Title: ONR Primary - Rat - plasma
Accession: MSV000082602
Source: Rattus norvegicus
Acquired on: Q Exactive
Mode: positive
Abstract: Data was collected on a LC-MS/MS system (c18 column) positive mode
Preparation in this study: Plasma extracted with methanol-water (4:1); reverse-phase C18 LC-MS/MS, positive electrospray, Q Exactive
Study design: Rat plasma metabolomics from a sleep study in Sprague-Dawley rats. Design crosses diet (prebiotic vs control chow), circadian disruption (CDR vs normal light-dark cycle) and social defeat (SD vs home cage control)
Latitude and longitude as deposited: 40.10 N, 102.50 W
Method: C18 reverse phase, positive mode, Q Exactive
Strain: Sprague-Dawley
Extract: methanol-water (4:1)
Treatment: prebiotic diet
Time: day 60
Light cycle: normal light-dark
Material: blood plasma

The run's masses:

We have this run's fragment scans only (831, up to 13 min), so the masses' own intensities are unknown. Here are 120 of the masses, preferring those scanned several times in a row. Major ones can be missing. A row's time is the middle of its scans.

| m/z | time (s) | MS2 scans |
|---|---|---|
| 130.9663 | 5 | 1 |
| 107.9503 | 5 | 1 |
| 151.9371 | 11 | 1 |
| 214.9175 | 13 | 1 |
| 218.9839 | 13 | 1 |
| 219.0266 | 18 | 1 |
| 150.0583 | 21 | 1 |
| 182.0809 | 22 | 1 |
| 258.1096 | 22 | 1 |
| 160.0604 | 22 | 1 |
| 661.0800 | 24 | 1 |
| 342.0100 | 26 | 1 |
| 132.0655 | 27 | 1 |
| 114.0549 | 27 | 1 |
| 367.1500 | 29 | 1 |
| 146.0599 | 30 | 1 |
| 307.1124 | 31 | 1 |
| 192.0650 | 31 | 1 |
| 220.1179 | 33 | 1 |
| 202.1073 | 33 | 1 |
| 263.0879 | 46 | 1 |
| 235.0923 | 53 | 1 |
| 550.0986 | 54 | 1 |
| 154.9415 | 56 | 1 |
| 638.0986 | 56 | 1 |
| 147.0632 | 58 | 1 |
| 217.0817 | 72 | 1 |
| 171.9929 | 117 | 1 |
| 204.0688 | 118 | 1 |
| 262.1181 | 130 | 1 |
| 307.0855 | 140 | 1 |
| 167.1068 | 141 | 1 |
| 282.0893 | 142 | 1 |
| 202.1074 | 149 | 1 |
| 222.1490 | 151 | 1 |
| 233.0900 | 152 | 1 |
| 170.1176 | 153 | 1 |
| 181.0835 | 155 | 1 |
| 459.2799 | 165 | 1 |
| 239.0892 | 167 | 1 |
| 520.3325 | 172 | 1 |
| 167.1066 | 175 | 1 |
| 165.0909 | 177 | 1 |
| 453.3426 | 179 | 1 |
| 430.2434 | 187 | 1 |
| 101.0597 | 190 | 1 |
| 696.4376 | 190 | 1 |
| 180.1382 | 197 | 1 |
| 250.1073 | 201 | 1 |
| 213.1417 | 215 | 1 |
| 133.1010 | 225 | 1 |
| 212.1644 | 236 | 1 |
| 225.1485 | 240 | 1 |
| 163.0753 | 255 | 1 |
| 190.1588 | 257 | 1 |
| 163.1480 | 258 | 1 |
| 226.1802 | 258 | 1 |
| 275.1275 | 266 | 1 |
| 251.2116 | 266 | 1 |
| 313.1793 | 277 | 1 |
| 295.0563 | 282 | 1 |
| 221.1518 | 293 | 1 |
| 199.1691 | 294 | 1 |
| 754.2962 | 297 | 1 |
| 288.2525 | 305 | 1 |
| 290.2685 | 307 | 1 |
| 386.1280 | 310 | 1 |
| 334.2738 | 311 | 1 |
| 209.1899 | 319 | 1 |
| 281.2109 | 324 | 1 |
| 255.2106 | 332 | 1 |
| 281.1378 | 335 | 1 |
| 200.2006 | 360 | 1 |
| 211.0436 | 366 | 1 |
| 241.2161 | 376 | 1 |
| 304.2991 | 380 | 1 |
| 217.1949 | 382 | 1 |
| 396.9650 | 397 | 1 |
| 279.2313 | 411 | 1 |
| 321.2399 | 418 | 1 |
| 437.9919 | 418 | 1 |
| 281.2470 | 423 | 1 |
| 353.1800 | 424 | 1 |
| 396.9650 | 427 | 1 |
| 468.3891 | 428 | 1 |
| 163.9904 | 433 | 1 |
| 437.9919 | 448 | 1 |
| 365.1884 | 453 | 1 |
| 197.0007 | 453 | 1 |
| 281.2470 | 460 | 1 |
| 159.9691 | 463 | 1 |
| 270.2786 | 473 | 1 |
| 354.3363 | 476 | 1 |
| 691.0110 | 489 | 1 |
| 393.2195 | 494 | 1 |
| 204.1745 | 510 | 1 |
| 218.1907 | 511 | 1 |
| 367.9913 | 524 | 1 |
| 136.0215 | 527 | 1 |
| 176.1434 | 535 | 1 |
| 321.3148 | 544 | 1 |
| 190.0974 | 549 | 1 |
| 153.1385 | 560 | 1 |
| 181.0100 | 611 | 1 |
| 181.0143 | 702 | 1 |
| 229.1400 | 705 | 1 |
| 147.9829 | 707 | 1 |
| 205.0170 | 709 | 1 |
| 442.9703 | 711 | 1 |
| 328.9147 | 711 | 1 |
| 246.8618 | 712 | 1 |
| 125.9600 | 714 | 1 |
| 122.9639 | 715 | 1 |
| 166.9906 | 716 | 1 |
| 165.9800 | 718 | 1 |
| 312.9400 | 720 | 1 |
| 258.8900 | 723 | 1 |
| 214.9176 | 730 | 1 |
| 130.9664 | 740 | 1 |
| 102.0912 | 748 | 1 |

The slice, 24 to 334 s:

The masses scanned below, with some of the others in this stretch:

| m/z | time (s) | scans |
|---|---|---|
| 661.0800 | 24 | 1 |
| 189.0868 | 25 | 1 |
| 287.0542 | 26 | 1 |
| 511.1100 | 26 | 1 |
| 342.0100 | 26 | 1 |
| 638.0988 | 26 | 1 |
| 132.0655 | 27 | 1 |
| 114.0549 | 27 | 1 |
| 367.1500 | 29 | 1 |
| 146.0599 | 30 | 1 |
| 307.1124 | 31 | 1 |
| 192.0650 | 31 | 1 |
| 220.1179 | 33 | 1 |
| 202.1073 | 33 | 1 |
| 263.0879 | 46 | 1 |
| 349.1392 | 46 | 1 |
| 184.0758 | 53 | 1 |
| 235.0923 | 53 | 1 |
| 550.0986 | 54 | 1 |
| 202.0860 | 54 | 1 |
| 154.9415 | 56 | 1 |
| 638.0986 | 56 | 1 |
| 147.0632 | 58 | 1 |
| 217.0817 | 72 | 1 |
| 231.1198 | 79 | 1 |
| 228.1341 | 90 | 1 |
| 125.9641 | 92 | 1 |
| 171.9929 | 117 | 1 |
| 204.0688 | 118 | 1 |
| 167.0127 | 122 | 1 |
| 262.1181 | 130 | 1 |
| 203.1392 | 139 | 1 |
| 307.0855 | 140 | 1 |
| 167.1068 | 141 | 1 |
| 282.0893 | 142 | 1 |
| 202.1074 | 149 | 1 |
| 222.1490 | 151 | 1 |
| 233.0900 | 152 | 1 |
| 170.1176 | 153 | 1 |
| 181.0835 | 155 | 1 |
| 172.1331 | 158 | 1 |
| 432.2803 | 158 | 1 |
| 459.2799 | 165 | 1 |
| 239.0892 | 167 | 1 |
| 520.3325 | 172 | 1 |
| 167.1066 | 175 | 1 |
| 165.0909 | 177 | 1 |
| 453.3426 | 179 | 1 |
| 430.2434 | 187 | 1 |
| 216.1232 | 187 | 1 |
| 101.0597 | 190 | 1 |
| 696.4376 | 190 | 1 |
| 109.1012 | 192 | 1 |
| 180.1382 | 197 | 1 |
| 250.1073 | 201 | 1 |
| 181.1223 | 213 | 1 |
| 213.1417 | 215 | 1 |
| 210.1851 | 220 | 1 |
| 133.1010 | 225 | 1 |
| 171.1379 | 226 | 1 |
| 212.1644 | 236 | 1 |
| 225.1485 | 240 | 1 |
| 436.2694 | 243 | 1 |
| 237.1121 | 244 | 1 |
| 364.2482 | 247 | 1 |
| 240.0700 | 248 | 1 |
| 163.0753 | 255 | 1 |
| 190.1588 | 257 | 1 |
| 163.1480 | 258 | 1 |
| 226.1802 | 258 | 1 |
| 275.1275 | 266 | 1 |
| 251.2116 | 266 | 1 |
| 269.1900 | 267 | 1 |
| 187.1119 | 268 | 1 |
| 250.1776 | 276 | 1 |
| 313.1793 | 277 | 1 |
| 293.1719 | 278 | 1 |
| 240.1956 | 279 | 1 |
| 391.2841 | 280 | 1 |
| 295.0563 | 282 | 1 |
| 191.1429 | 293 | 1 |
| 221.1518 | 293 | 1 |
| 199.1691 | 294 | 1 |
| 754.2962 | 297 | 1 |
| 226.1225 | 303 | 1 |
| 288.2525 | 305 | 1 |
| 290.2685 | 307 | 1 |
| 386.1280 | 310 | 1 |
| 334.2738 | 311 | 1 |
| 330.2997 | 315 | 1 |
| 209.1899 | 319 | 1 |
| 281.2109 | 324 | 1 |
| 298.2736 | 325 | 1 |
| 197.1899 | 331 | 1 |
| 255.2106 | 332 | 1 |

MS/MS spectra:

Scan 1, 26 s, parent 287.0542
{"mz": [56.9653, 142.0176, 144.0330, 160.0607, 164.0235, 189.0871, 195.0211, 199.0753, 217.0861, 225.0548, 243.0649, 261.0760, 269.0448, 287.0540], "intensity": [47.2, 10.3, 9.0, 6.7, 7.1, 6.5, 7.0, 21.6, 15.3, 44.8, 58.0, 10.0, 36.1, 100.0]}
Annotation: Mass differences fit H2O to 269.0448, CO2 to 243.0649. By mass alone: 160.0607 C6H10NO4+.

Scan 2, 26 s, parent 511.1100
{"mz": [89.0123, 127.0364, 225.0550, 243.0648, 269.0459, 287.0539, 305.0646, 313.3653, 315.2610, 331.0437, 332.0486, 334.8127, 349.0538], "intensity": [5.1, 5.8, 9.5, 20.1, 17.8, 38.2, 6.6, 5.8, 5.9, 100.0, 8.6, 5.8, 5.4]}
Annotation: Formula candidates: C17H30NaO12P2+, score 0.35.

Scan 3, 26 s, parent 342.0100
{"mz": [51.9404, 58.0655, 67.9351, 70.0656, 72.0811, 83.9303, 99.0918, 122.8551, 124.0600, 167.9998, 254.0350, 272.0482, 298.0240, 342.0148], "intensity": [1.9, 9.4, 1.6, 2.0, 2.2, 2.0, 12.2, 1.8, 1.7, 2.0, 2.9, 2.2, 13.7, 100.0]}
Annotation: By mass alone: 99.0918 C5H11N2+, 72.0811 C4H10N+, 70.0656 C4H8N+, 58.0655 C3H8N+.

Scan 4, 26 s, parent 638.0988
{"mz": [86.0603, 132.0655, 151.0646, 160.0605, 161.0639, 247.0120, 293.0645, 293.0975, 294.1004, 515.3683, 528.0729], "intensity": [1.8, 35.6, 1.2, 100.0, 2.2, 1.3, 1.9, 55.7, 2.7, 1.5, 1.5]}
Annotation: By mass alone: 160.0605 C6H10NO4+, 132.0655 C5H10NO3+.

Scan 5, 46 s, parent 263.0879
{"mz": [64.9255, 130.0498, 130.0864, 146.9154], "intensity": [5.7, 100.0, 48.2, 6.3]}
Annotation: C9H15N2O7+; most likely C9H14N2O7 as [M+H]+. No structure assigned. Likely class: Carboxylic acids and derivatives. This scan alone may not settle the call.
Assigned peaks: m/z 130.0498 C5H8NO3+ loss of C4H7NO4 | m/z 130.0864 C6H12NO2+ loss of C3H3NO5

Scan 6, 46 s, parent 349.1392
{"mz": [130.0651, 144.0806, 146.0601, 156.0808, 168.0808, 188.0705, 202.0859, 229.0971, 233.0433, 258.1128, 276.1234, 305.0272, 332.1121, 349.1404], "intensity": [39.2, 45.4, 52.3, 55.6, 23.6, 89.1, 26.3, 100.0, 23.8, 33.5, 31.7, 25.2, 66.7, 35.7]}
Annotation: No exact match. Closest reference: 1-beta-D-Glucopyranosyl-L-tryptophan, NC(Cc1cn(C2OC(CO)C(O)C(O)C2O)c2ccccc12)C(=O)O ([M+H]+ 367.1500), shifted by -18.0106 (-H2O). Ion formula C17H21N2O6+. The link is tentative.
Assigned peaks: m/z 130.0651 C9H8N+ | m/z 144.0806 C10H10N+ | m/z 146.0601 C9H8NO+ | m/z 156.0808 C11H10N+ loss of C6H11NO6 | m/z 168.0808 C12H10N+ loss of C5H11NO6 | m/z 188.0705 C11H10NO2+ loss of C6H11NO4 | m/z 202.0859 C12H12NO2+ loss of C5H9NO4 | m/z 229.0971 C13H13N2O2+ loss of C4H8O4 | m/z 258.1128 C15H16NO3+ loss of C2H5NO3 | m/z 276.1234 C15H18NO4+ loss of C2H3NO2 | m/z 332.1121 C17H18NO6+ loss of NH3 | m/z 349.1404 C17H21N2O6+ (precursor)

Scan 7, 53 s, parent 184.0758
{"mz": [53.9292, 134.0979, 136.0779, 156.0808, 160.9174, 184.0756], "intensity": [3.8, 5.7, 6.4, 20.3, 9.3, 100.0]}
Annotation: C12H10NO+; most likely C12H9NO as [M+H]+. No structure assigned.

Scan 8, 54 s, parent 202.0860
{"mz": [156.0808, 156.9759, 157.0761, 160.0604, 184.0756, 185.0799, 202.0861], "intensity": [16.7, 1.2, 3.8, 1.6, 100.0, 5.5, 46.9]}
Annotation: Formula C12H11NO2 ([M+H]+), rings plus double bonds: 8. No structure assigned.
Assigned peaks: m/z 156.0808 C11H10N+ loss of CH2O2 | m/z 184.0756 C12H10NO+ loss of H2O | m/z 202.0861 C12H12NO2+ (precursor)

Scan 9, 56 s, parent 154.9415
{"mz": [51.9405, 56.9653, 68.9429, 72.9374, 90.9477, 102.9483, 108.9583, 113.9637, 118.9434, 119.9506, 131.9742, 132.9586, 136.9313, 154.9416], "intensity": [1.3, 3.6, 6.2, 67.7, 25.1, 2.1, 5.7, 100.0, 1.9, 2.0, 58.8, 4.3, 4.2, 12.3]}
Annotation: Likely inorganic or metal-containing ion.

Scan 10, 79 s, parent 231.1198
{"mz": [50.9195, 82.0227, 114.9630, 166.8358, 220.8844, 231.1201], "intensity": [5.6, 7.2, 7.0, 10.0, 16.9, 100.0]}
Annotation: Composition C9H20NaO5+; not identified further. Another ion of the same compound would help confirm this.

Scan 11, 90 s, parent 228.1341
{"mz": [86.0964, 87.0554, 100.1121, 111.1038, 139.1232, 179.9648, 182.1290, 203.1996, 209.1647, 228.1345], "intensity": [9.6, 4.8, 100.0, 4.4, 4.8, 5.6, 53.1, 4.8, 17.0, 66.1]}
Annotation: C10H18N3O3+; most likely C10H17N3O3 as [M+H]+. No structure assigned. Likely class: Carboxylic acids and derivatives.
Assigned peaks: m/z 86.0964 C5H12N+ loss of C5H6N2O3 | m/z 87.0554 C3H7N2O+ loss of C7H11NO2 | m/z 100.1121 C6H14N+ loss of C4H4N2O3 | m/z 139.1232 C8H15N2+ loss of C2H3NO3 | m/z 182.1290 C9H16N3O+ loss of CH2O2 | m/z 228.1345 C10H18N3O3+ (precursor)

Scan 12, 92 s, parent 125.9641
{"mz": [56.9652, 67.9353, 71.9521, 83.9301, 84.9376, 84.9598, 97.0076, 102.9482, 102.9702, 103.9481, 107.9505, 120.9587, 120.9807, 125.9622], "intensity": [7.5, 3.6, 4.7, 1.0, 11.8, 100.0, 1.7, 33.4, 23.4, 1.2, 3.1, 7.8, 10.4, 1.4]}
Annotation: Likely inorganic or metal-containing ion.

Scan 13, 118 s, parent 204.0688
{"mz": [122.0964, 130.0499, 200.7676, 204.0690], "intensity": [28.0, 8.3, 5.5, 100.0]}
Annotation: Best ion formula, uncertain: C8H14NO3S+.
Assigned peaks: m/z 122.0964 C8H12N+ loss of H2O3S | m/z 130.0499 C5H8NO3+ loss of C3H6S | m/z 204.0690 C8H14NO3S+ (precursor)

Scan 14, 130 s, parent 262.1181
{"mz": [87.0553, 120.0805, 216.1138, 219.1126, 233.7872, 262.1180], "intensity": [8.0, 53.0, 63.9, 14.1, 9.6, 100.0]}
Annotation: C13H16N3O3+; most likely C13H15N3O3 as [M+H]+. No structure assigned. Likely class: Carboxylic acids and derivatives.
Assigned peaks: m/z 87.0553 C3H7N2O+ loss of C10H9NO2 | m/z 120.0805 C8H10N+ loss of C5H6N2O3 | m/z 216.1138 C12H14N3O+ loss of CH2O2 | m/z 219.1126 C12H15N2O2+ loss of HNCO | m/z 262.1180 C13H16N3O3+ (precursor)

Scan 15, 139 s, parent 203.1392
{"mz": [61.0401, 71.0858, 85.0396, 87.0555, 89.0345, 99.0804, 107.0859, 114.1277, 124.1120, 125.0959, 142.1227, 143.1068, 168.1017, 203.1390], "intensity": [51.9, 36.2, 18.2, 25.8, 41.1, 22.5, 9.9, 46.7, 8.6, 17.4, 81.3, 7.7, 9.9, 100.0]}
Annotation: Composition C9H19N2O3+; not identified further.
Assigned peaks: m/z 71.0858 C5H11+ loss of C4H8N2O3 | m/z 85.0396 C3H5N2O+ loss of C6H14O2 | m/z 87.0555 C3H7N2O+ loss of C6H12O2 | m/z 89.0345 C2H5N2O2+ loss of C7H14O | m/z 99.0804 C6H11O+ loss of C3H8N2O2 | m/z 107.0859 C8H11+ | m/z 114.1277 C7H16N+ loss of C2H3NO3 | m/z 124.1120 C8H14N+ loss of CH5NO3 | m/z 125.0959 C8H13O+ loss of CH6N2O2 | m/z 142.1227 C8H16NO+ loss of CH3NO2 | m/z 143.1068 C8H15O2+ loss of CH4N2O | m/z 168.1017 C9H14NO2+ loss of H2O + NH3 | m/z 203.1390 C9H19N2O3+ (precursor)

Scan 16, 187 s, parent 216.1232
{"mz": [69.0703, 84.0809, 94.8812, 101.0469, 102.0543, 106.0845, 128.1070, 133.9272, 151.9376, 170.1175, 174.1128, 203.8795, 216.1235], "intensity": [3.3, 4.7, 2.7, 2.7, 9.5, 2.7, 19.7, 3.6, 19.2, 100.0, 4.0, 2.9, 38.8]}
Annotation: Composition C10H18NO4+; not identified further. Likely class: Carboxylic acids and derivatives.
Assigned peaks: m/z 84.0809 C5H10N+ loss of C5H8O4 | m/z 102.0543 C4H8NO2+ loss of C6H10O2 | m/z 128.1070 C7H14NO+ loss of C3H4O3 | m/z 170.1175 C9H16NO2+ loss of CH2O2 | m/z 216.1235 C10H18NO4+ (precursor)

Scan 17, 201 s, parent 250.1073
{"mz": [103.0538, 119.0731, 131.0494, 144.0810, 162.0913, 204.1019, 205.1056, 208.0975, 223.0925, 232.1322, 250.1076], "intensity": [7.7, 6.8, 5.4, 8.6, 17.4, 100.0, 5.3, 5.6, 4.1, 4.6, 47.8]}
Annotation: Composition C13H16NO4+; not identified further. Likely class: Carboxylic acids and derivatives.
Assigned peaks: m/z 103.0538 C8H7+ loss of C5H9NO4 | m/z 131.0494 C9H7O+ loss of C4H9NO3 | m/z 144.0810 C10H10N+ loss of C3H6O4 | m/z 162.0913 C10H12NO+ loss of C3H4O3 | m/z 204.1019 C12H14NO2+ loss of CH2O2 | m/z 208.0975 C11H14NO3+ loss of C2H2O | m/z 250.1076 C13H16NO4+ (precursor)

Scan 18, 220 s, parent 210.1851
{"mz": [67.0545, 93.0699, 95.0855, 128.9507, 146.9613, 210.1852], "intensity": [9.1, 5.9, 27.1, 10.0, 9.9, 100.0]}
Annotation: Composition C13H24NO+; not identified further.
Assigned peaks: m/z 67.0545 C5H7+ loss of C8H17NO | m/z 93.0699 C7H9+ loss of C6H15NO | m/z 95.0855 C7H11+ loss of C6H13NO | m/z 210.1852 C13H24NO+ (precursor)

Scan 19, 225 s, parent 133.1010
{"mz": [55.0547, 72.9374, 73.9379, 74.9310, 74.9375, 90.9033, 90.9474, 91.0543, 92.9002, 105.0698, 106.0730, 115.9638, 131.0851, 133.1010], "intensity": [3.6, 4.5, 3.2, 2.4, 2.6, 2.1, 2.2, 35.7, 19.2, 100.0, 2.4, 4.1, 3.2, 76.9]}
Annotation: Composition C10H13+; not identified further.
Assigned peaks: m/z 91.0543 C7H7+ loss of C3H6 | m/z 105.0698 C8H9+ loss of C2H4 | m/z 133.1010 C10H13+ (precursor)

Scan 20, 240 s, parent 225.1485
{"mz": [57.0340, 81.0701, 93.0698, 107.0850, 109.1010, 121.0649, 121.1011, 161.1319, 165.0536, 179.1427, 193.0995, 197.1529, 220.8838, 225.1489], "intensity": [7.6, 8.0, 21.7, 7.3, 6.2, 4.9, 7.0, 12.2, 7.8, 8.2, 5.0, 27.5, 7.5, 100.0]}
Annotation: Composition C13H21O3+; not identified further.
Assigned peaks: m/z 57.0340 C3H5O+ loss of C10H16O2 | m/z 81.0701 C6H9+ loss of C7H12O3 | m/z 93.0698 C7H9+ loss of C6H12O3 | m/z 107.0850 C8H11+ loss of C5H10O3 | m/z 109.1010 C8H13+ loss of C5H8O3 | m/z 121.0649 C8H9O+ loss of C5H12O2 | m/z 121.1011 C9H13+ loss of C4H8O3 | m/z 161.1319 C12H17+ loss of CH2O2 + H2O | m/z 179.1427 C12H19O+ loss of CH2O2 | m/z 197.1529 C12H21O2+ loss of CO | m/z 225.1489 C13H21O3+ (precursor)

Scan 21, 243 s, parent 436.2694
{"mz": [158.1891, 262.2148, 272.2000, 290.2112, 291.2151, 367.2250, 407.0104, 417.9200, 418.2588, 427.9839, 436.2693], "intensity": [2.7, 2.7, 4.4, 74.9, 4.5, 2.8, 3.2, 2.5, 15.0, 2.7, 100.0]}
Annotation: C24H38NO6+; most likely C24H37NO6 as [M+H]+. No structure assigned.
Assigned peaks: m/z 272.2000 C18H26NO+ loss of C6H12O5 | m/z 290.2112 C18H28NO2+ loss of C6H10O4 | m/z 418.2588 C24H36NO5+ loss of H2O | m/z 436.2693 C24H38NO6+ (precursor)

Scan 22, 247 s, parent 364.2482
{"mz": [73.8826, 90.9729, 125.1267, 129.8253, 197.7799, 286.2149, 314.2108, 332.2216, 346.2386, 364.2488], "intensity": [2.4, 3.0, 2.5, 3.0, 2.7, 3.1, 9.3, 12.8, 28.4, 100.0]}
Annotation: C21H34NO4+; most likely C21H33NO4 as [M+H]+. No structure assigned. Likely class: Prenol lipids.
Assigned peaks: m/z 314.2108 C20H28NO2+ | m/z 332.2216 C20H30NO3+ loss of CH4O | m/z 346.2386 C21H32NO3+ loss of H2O | m/z 364.2488 C21H34NO4+ (precursor)
Possible structures for C21H33NO4 [M+H]+ (probability): CCN1CC2CCC(OC)C34C2CC(C13)C1(O)CC(O)C2CC4C1C2O (in silico) 6% | COC1CC2(O)C3CC4C5(C)CCC(O)C4(C4CC1C(O)C42)C3N(C)C5 (in silico) 5% | something else 89%

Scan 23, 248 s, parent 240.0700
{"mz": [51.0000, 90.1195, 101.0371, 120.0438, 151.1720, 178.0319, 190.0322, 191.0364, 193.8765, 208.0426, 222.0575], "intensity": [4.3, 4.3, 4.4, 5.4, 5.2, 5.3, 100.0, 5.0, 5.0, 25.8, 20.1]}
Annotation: C11H14NO3S+; most likely C11H13NO3S as [M+H]+. No structure assigned.
Assigned peaks: m/z 120.0438 C7H6NO+ loss of C4H8O2S | m/z 178.0319 C9H8NOS+ loss of C2H6O2 | m/z 190.0322 C10H8NOS+ | m/z 208.0426 C10H10NO2S+ loss of CH4O | m/z 222.0575 C11H12NO2S+ loss of H2O
Possible structures for C11H13NO3S [M+H]+ (probability): COC(O)C1CSC(c2ccccc2O)=N1 (in silico) 9% | COCC1(O)CSC(c2ccccc2O)=N1 (in silico) 4% | COC1(CO)CSC(c2ccccc2O)=N1 (in silico) 3% | COC1SC(c2ccccc2O)=NC1CO (in silico) 3% | something else 81%

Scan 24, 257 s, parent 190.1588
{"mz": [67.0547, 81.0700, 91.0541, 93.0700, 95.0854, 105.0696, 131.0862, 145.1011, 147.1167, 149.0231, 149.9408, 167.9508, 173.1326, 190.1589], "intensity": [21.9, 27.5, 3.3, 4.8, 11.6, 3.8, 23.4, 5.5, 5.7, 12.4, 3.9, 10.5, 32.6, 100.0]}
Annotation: Composition C13H20N+; not identified further.
Assigned peaks: m/z 67.0547 C5H7+ loss of C8H13N | m/z 81.0700 C6H9+ loss of C7H11N | m/z 91.0541 C7H7+ loss of C6H13N | m/z 93.0700 C7H9+ loss of C6H11N | m/z 95.0854 C7H11+ loss of C6H9N | m/z 105.0696 C8H9+ loss of C5H11N | m/z 131.0862 C10H11+ loss of C3H9N | m/z 145.1011 C11H13+ loss of C2H7N | m/z 147.1167 C11H15+ loss of C2H5N | m/z 173.1326 C13H17+ loss of NH3 | m/z 190.1589 C13H20N+ (precursor)

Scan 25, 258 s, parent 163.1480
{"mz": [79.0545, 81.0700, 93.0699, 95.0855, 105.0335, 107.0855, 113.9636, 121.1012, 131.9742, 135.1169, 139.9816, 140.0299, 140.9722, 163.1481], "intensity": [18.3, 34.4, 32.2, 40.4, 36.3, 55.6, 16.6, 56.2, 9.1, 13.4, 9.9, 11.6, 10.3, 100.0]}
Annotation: Composition C12H19+; not identified further. Possibly formed in the source.
Assigned peaks: m/z 79.0545 C6H7+ loss of C6H12 | m/z 81.0700 C6H9+ loss of C6H10 | m/z 93.0699 C7H9+ loss of C5H10 | m/z 95.0855 C7H11+ loss of C5H8 | m/z 107.0855 C8H11+ loss of C4H8 | m/z 121.1012 C9H13+ loss of C3H6 | m/z 135.1169 C10H15+ loss of C2H4 | m/z 163.1481 C12H19+ (precursor)

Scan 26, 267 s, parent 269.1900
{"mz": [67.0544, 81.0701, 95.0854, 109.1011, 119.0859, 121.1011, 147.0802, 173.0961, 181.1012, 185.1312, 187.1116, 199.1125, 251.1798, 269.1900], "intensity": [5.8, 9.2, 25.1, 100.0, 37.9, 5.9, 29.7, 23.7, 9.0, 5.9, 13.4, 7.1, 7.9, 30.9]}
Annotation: Composition C19H25O+; not identified further.
Assigned peaks: m/z 67.0544 C5H7+ | m/z 81.0701 C6H9+ loss of C13H16O | m/z 95.0854 C7H11+ loss of C12H14O | m/z 109.1011 C8H13+ loss of C11H12O | m/z 119.0859 C9H11+ loss of C10H14O | m/z 121.1011 C9H13+ loss of C10H12O | m/z 147.0802 C10H11O+ loss of C9H14 | m/z 173.0961 C12H13O+ loss of C7H12 | m/z 181.1012 C14H13+ loss of C5H12O | m/z 187.1116 C13H15O+ loss of C6H10 | m/z 199.1125 C14H15O+ loss of C5H10 | m/z 251.1798 C19H23+ loss of H2O | m/z 269.1900 C19H25O+ (precursor)

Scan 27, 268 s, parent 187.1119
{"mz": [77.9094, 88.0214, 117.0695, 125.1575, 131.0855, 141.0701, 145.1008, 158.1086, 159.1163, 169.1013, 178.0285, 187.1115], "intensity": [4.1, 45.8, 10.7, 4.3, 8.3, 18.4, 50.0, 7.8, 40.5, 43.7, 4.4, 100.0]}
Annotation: Composition C13H15O+; not identified further.
Assigned peaks: m/z 117.0695 C9H9+ loss of C4H6O | m/z 131.0855 C10H11+ loss of C3H4O | m/z 141.0701 C11H9+ loss of C2H6O | m/z 145.1008 C11H13+ loss of C2H2O | m/z 158.1086 C12H14+• | m/z 159.1163 C12H15+ loss of CO | m/z 169.1013 C13H13+ loss of H2O | m/z 187.1115 C13H15O+ (precursor)

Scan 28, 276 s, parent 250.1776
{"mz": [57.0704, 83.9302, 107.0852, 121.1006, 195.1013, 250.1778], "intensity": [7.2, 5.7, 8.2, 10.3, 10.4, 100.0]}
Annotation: Composition C13H25NNaO2+; not identified further. Another ion of the same compound would help confirm this.
Assigned peaks: m/z 57.0704 C4H9+ loss of C9H16NNaO2 | m/z 107.0852 C8H11+ | m/z 121.1006 C9H13+ | m/z 250.1778 C13H25NNaO2+ (precursor)

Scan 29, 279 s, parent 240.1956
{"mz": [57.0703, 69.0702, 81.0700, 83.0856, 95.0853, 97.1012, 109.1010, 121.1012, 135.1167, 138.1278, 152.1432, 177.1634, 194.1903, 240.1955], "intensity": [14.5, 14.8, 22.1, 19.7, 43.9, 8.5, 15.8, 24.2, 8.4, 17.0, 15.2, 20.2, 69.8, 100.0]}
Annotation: Composition C14H26NO2+; not identified further.
Assigned peaks: m/z 57.0703 C4H9+ loss of C10H17NO2 | m/z 69.0702 C5H9+ loss of C9H17NO2 | m/z 81.0700 C6H9+ loss of C8H17NO2 | m/z 83.0856 C6H11+ loss of C8H15NO2 | m/z 95.0853 C7H11+ loss of C7H15NO2 | m/z 97.1012 C7H13+ loss of C7H13NO2 | m/z 109.1010 C8H13+ loss of C6H13NO2 | m/z 121.1012 C9H13+ loss of C5H13NO2 | m/z 135.1167 C10H15+ loss of C4H11NO2 | m/z 138.1278 C9H16N+ loss of C5H10O2 | m/z 152.1432 C10H18N+ loss of C4H8O2 | m/z 177.1634 C13H21+ loss of CH5NO2 | m/z 194.1903 C13H24N+ loss of CH2O2 | m/z 240.1955 C14H26NO2+ (precursor)
Possible structures (probability): 14-amino-14-oxotetradecanoic acid, NC(=O)CCCCCCCCCCCCC(=O)O as [M+H-H2O]+ (in silico) 11% | azacyclopentadecane-2,15-dione, O=C1CCCCCCCCCCCCC(=O)N1 as [M+H]+ 9% | 13-cyanotridecanoic acid, N#CCCCCCCCCCCCCC(=O)O as [M+H]+ 5% | something else 75%

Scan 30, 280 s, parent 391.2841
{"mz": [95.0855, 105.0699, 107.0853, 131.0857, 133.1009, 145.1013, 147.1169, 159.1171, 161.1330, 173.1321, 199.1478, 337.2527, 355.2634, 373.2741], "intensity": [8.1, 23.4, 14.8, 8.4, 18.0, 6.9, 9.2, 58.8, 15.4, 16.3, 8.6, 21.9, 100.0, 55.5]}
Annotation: Composition C24H39O4+; not identified further. Likely class: Steroids and steroid derivatives.
Assigned peaks: m/z 95.0855 C7H11+ | m/z 105.0699 C8H9+ | m/z 107.0853 C8H11+ | m/z 131.0857 C10H11+ | m/z 133.1009 C10H13+ | m/z 145.1013 C11H13+ | m/z 147.1169 C11H15+ | m/z 159.1171 C12H15+ | m/z 161.1330 C12H17+ | m/z 173.1321 C13H17+ | m/z 199.1478 C15H19+ loss of C9H20O4 | m/z 337.2527 C24H33O+ loss of 3 H2O | m/z 355.2634 C24H35O2+ loss of 2 H2O | m/z 373.2741 C24H37O3+ loss of H2O

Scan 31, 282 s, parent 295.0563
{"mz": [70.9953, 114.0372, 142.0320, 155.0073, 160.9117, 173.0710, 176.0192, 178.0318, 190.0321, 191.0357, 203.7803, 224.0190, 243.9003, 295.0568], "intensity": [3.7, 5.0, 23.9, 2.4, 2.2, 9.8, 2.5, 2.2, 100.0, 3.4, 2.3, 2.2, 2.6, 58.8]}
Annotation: C13H15N2O2S2+; most likely C13H14N2O2S2 as [M+H]+. No structure assigned.
Assigned peaks: m/z 114.0372 C5H8NS+ loss of C8H7NO2S | m/z 142.0320 C6H8NOS+ loss of C7H7NOS | m/z 173.0710 C10H9N2O+ loss of C3H6OS2 | m/z 190.0321 C10H8NOS+ loss of C3H7NOS | m/z 295.0568 C13H15N2O2S2+ (precursor)
Possible structures for C13H14N2O2S2 [M+H]+ (probability): O=CC1CSC(C2CSC(c3ccccc3O)=N2)N1 (in silico) 20% | something else 80%

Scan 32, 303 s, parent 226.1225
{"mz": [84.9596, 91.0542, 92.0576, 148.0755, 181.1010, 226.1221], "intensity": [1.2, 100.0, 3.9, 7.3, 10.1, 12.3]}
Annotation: Composition C15H16NO+; not identified further.
Assigned peaks: m/z 91.0542 C7H7+ loss of C8H9NO | m/z 148.0755 C9H10NO+ loss of C6H6 | m/z 181.1010 C14H13+ loss of CH3NO | m/z 226.1221 C15H16NO+ (precursor)

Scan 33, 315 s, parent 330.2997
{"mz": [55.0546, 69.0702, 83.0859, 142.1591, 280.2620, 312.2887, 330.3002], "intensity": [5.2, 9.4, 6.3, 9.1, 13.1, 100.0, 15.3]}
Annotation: C19H40NO3+; most likely C19H39NO3 as [M+H]+. No structure assigned.
Assigned peaks: m/z 55.0546 C4H7+ | m/z 69.0702 C5H9+ | m/z 83.0859 C6H11+ | m/z 142.1591 C9H20N+ loss of C10H20O3 | m/z 312.2887 C19H38NO2+ loss of H2O | m/z 330.3002 C19H40NO3+ (precursor)
Possible structures for C19H39NO3 [M+H]+ (probability): CCCCCCCCC(N)C(O)CCCCCCCC(=O)OC (in silico) 6% | methyl 9-amino-10-hydroxyoctadecanoate, CCCCCCCCC(O)C(N)CCCCCCCC(=O)OC 6% | something else 88%

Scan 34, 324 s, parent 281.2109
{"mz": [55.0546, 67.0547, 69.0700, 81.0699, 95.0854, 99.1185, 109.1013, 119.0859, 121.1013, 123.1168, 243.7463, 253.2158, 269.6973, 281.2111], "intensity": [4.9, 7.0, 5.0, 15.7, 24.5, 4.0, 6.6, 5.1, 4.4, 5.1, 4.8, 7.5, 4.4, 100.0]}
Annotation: Composition C17H29O3+; not identified further.
Assigned peaks: m/z 55.0546 C4H7+ | m/z 67.0547 C5H7+ | m/z 69.0700 C5H9+ | m/z 81.0699 C6H9+ | m/z 95.0854 C7H11+ loss of C10H18O3 | m/z 109.1013 C8H13+ loss of C9H16O3 | m/z 119.0859 C9H11+ loss of C8H18O3 | m/z 121.1013 C9H13+ loss of C8H16O3 | m/z 123.1168 C9H15+ loss of C8H14O3 | m/z 253.2158 C16H29O2+ loss of CO | m/z 281.2111 C17H29O3+ (precursor)

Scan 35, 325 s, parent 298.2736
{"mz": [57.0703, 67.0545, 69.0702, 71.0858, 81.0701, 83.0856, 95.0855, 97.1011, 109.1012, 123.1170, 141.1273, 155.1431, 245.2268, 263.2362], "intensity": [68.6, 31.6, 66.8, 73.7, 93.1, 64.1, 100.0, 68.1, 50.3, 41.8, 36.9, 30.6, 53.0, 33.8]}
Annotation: Composition C18H36NO2+; not identified further.
Assigned peaks: m/z 57.0703 C4H9+ | m/z 67.0545 C5H7+ | m/z 69.0702 C5H9+ | m/z 71.0858 C5H11+ | m/z 81.0701 C6H9+ | m/z 83.0856 C6H11+ | m/z 95.0855 C7H11+ | m/z 97.1011 C7H13+ | m/z 109.1012 C8H13+ loss of C10H23NO2 | m/z 123.1170 C9H15+ loss of C9H21NO2 | m/z 141.1273 C9H17O+ loss of C9H19NO | m/z 155.1431 C10H19O+ loss of C8H17NO | m/z 245.2268 C18H29+ loss of 2 H2O + NH3 | m/z 263.2362 C18H31O+ loss of H2O + NH3

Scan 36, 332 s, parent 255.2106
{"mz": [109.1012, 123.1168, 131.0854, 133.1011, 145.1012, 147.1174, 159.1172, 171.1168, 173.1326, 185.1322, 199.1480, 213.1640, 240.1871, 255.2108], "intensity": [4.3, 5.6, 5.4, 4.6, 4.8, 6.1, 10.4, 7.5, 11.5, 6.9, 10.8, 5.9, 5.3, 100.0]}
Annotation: Composition C19H27+; not identified further.
Assigned peaks: m/z 109.1012 C8H13+ loss of C11H14 | m/z 123.1168 C9H15+ loss of C10H12 | m/z 131.0854 C10H11+ loss of C9H16 | m/z 133.1011 C10H13+ loss of C9H14 | m/z 145.1012 C11H13+ loss of C8H14 | m/z 147.1174 C11H15+ loss of C8H12 | m/z 159.1172 C12H15+ loss of C7H12 | m/z 171.1168 C13H15+ loss of C6H12 | m/z 173.1326 C13H17+ loss of C6H10 | m/z 185.1322 C14H17+ loss of C5H10 | m/z 199.1480 C15H19+ loss of C4H8 | m/z 213.1640 C16H21+ loss of C3H6 | m/z 240.1871 C18H24+• | m/z 255.2108 C19H27+ (precursor)

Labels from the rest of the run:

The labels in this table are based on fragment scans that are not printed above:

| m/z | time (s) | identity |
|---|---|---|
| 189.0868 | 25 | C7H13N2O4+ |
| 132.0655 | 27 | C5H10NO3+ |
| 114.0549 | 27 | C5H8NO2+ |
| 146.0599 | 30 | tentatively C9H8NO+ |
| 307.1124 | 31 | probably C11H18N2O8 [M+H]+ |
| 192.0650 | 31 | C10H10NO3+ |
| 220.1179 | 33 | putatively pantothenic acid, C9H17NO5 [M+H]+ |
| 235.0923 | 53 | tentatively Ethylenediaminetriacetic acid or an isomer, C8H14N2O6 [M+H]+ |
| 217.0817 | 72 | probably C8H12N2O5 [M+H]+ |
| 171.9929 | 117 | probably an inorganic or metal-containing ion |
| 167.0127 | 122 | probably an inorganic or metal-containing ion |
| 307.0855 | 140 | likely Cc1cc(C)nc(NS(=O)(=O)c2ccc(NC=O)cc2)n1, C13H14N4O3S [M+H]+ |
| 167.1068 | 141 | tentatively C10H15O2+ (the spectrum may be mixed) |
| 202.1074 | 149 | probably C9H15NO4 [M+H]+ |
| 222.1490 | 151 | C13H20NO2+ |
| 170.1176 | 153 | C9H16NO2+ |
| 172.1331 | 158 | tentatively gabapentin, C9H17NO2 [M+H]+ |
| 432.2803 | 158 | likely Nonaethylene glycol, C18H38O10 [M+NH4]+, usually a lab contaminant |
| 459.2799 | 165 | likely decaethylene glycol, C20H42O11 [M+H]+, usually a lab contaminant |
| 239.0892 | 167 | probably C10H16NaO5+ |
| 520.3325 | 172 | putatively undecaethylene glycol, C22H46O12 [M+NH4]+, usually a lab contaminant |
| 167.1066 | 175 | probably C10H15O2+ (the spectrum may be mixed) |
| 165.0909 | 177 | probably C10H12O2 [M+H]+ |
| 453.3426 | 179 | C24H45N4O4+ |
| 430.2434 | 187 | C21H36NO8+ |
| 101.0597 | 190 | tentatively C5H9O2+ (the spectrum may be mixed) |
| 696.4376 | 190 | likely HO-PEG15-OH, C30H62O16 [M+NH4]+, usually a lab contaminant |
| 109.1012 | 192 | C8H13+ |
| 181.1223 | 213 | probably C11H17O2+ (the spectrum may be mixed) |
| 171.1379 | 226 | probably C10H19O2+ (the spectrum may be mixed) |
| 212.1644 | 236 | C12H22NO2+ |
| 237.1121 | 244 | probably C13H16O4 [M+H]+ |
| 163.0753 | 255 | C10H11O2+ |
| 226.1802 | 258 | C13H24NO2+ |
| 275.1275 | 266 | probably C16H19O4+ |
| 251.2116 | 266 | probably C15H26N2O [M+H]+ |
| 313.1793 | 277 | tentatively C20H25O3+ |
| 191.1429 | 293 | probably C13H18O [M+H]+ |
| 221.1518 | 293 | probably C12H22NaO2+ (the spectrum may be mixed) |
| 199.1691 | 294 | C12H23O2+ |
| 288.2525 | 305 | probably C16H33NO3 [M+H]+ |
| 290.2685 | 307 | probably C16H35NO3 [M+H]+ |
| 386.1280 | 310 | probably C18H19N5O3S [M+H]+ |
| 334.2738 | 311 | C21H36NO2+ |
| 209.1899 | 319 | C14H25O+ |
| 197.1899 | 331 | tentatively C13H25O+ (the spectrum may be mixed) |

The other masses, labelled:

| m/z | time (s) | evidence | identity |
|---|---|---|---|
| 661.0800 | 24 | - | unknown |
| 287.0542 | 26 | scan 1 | unknown |
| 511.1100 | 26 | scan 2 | unknown |
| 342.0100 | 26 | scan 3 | unknown |
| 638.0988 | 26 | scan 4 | unknown |
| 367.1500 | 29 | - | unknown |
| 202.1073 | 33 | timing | probably [M+H-H2O]+ of the molecule that gives 220.1179 (putatively pantothenic acid) |
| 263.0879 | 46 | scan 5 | probably C9H14N2O7 [M+H]+ |
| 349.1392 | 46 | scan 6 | C17H21N2O6+ |
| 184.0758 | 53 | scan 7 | probably C12H9NO [M+H]+ |
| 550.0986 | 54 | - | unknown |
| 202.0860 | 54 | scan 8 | probably C12H11NO2 [M+H]+ |
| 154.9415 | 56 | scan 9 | probably an inorganic or metal-containing ion |
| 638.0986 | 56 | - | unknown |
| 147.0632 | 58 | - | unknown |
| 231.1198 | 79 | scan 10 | probably C9H20NaO5+ |
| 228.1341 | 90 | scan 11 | probably C10H17N3O3 [M+H]+ |
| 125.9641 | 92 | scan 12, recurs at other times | probably an inorganic or metal-containing ion (perhaps background, or a peak's tail) |
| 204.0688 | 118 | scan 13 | tentatively C8H14NO3S+ |
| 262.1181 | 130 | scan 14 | probably C13H15N3O3 [M+H]+ |
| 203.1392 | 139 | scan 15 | C9H19N2O3+ |
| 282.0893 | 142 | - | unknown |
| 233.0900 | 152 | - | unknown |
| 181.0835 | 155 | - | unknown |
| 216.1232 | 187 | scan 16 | C10H18NO4+ |
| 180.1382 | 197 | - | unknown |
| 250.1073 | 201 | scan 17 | C13H16NO4+ |
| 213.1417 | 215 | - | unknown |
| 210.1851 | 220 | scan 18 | C13H24NO+ |
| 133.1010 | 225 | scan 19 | C10H13+ |
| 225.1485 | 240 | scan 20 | C13H21O3+ |
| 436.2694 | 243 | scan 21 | probably C24H37NO6 [M+H]+ |
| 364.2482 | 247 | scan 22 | probably C21H33NO4 [M+H]+ |
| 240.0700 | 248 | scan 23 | probably C11H13NO3S [M+H]+ |
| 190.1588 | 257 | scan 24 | C13H20N+ |
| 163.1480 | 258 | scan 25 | C12H19+ |
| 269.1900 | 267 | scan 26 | C19H25O+ |
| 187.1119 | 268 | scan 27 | C13H15O+ |
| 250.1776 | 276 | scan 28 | probably C13H25NNaO2+ |
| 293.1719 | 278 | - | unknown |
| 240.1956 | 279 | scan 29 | C14H26NO2+ |
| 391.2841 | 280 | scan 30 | C24H39O4+ |
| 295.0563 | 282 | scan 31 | probably C13H14N2O2S2 [M+H]+ |
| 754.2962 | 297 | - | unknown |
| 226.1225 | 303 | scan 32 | C15H16NO+ |
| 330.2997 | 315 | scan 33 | probably C19H39NO3 [M+H]+ |
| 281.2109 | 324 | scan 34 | C17H29O3+ |
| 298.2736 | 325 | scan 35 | C18H36NO2+ |
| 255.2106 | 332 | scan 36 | C19H27+ |

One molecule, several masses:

- At 33 s, 2 masses probably come from one molecule, putatively pantothenic acid (C9H17NO5): 220.1179 [M+H]+ and 202.1073 [M+H-H2O]+.